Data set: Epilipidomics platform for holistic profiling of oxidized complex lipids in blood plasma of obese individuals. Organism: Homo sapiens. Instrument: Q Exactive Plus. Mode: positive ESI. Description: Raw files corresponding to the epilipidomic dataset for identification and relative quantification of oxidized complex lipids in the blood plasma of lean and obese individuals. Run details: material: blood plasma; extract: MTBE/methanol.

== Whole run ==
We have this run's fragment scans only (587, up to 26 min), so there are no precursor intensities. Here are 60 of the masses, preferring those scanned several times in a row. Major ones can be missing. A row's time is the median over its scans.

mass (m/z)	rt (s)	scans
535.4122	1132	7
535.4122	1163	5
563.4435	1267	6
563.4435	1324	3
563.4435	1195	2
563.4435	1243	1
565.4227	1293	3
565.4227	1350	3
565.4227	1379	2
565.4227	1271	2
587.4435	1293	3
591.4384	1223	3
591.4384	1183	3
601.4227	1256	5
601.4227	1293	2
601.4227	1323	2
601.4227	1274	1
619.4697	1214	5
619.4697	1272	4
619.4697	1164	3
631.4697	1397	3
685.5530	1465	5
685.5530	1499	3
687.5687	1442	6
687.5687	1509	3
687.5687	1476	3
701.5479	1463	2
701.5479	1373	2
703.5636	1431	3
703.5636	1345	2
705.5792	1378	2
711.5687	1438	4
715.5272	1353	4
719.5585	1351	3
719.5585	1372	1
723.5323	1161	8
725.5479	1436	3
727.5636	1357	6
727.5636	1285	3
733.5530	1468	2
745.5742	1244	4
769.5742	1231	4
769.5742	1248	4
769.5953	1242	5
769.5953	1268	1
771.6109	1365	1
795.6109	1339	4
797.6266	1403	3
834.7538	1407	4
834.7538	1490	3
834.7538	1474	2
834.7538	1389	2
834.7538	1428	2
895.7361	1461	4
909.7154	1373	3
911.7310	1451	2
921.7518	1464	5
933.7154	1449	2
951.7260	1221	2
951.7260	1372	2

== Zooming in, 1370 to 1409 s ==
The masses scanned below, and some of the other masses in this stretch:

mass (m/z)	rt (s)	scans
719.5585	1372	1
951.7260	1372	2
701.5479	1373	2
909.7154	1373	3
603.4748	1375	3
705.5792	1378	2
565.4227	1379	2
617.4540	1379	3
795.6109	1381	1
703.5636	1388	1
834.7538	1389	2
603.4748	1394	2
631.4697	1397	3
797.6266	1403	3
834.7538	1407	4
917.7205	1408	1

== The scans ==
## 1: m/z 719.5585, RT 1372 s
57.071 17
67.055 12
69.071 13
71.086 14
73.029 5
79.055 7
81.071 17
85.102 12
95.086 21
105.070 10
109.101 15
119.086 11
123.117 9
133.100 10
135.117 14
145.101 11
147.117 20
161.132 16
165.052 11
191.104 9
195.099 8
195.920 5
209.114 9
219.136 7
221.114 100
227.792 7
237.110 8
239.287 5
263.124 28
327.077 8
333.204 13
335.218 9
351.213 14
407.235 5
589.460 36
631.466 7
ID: Fragments with one fitting formula: 119.086 C9H11+, 109.101 C8H13+, 105.070 C8H9+, 95.086 C7H11+, 85.102 C6H13+, 81.071 C6H9+, 79.055 C6H7+, 73.029 C3H5O2+, 69.071 C5H9+.

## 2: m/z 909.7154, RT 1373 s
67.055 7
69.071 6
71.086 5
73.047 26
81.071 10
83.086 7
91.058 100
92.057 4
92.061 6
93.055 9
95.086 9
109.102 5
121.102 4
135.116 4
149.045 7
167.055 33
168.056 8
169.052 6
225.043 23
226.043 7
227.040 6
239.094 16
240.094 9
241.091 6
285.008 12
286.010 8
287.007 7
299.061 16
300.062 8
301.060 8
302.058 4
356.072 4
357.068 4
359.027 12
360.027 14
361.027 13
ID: Fragments with one fitting formula: 169.052 C9H5N4+, 149.045 C5H9O5+, 109.102 C8H13+, 95.086 C7H11+, 93.055 C3H9O3+, 83.086 C6H11+, 81.071 C6H9+.

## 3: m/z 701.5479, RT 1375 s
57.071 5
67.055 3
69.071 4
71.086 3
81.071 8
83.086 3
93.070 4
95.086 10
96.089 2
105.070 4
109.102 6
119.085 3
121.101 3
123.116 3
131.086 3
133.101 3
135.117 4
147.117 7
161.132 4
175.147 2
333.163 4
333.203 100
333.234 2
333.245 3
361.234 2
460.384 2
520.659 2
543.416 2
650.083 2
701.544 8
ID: Tentative composition C45H74NaO4+.

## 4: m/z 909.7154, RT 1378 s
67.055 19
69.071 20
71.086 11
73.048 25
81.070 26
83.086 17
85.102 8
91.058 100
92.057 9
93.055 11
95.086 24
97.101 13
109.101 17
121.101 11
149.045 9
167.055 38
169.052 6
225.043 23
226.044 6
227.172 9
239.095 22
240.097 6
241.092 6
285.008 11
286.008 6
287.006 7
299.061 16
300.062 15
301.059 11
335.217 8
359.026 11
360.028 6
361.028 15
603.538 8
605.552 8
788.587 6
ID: Tentative composition C55H98NaO8+. This spectrum alone may not be enough to confirm it.

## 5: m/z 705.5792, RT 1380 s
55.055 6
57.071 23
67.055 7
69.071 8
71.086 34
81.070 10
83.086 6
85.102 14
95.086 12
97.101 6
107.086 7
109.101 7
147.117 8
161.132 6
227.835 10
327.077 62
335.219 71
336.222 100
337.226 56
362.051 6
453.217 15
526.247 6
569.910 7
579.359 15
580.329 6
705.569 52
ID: Fragments with one fitting formula: 109.101 C8H13+, 107.086 C8H11+, 95.086 C7H11+, 85.102 C6H13+, 83.086 C6H11+, 81.070 C6H9+, 67.055 C5H7+.

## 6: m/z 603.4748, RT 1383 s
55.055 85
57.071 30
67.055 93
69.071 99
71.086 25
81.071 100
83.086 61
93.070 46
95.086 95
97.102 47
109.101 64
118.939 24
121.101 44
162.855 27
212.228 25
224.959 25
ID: Formula candidates: C34H68O6P+ 0.62. If right, neutral C34H67O6P, [M+H]+. If C34H68O6P+: assigned product ions: 121.101 C9H13+, 109.101 C8H13+, 97.102 C7H13+, 95.086 C7H11+, 93.070 C7H9+, 83.086 C6H11+, 81.071 C6H9+, 71.086 C5H11+, 69.071 C5H9+, 67.055 C5H7+, 57.071 C4H9+, 55.055 C4H7+.

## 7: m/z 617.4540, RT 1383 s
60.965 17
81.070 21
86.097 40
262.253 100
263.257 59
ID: Fragments with one fitting formula: 86.097 C5H12N+, 81.070 C6H9+. Possible markers: 86.097 (leucine or isoleucine immonium).

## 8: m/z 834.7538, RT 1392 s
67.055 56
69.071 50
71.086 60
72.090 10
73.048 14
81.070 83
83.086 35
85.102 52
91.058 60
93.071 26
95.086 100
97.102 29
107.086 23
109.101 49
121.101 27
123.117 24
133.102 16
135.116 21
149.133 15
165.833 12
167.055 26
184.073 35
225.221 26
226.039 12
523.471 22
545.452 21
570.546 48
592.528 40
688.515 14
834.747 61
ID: Fragments with one fitting formula: 133.102 C10H13+, 123.117 C9H15+, 121.101 C9H13+, 109.101 C8H13+, 107.086 C8H11+, 97.102 C7H13+, 95.086 C7H11+, 93.071 C7H9+, 85.102 C6H13+, 83.086 C6H11+, 81.070 C6H9+, 71.086 C5H11+, 69.071 C5H9+, 67.055 C5H7+.

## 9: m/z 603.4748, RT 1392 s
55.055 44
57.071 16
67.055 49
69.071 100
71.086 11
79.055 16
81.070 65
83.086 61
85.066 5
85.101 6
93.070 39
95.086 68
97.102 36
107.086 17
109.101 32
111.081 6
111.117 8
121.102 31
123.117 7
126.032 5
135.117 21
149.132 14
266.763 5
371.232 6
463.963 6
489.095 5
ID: Fragments with one fitting formula: 123.117 C9H15+, 121.102 C9H13+, 111.117 C8H15+, 111.081 C7H11O+, 109.101 C8H13+, 107.086 C8H11+, 97.102 C7H13+, 95.086 C7H11+, 93.070 C7H9+, 85.101 C6H13+, 85.066 C5H9O+, 83.086 C6H11+, 81.070 C6H9+, 79.055 C6H7+, 71.086 C5H11+, 67.055 C5H7+.

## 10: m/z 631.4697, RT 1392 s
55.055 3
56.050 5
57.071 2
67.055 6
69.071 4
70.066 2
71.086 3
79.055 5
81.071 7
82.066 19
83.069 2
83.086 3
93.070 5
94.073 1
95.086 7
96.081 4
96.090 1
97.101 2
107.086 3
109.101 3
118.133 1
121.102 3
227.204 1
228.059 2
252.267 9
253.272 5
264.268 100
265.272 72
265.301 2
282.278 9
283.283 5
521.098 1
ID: Fragments with one fitting formula: 95.086 C7H11+, 82.066 C5H8N+, 81.071 C6H9+, 67.055 C5H7+.

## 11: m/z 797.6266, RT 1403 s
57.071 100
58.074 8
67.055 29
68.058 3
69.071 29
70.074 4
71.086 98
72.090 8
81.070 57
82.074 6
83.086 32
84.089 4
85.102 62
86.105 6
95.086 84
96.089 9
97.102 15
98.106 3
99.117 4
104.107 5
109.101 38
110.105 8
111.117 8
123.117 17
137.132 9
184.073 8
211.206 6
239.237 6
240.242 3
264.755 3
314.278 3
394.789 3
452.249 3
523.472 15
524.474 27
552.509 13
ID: Fragments with one fitting formula: 123.117 C9H15+, 111.117 C8H15+, 109.101 C8H13+, 97.102 C7H13+, 95.086 C7H11+, 85.102 C6H13+, 83.086 C6H11+, 81.070 C6H9+, 71.086 C5H11+.

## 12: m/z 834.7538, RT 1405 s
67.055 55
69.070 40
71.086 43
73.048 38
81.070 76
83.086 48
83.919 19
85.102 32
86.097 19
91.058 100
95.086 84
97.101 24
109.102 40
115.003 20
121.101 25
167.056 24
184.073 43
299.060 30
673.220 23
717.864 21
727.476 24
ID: Fragments with one fitting formula: 121.101 C9H13+, 115.003 C4H3O4+, 109.102 C8H13+, 97.101 C7H13+, 95.086 C7H11+, 86.097 C5H12N+, 85.102 C6H13+, 83.086 C6H11+, 81.070 C6H9+, 71.086 C5H11+, 69.070 C5H9+.

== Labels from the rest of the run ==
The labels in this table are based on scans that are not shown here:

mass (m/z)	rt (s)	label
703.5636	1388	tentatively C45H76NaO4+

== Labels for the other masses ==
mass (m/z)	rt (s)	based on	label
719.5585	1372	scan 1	no label
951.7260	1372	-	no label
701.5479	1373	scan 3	tentatively C45H74NaO4+
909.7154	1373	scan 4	tentatively C55H98NaO8+
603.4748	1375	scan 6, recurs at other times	no label (perhaps background, or a peak's tail)
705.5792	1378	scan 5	no label
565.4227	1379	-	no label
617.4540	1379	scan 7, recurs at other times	no label (perhaps background, or a peak's tail)
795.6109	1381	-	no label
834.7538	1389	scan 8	no label
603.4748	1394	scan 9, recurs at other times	no label (perhaps background, or a peak's tail)
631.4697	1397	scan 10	no label
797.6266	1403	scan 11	no label
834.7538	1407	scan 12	no label
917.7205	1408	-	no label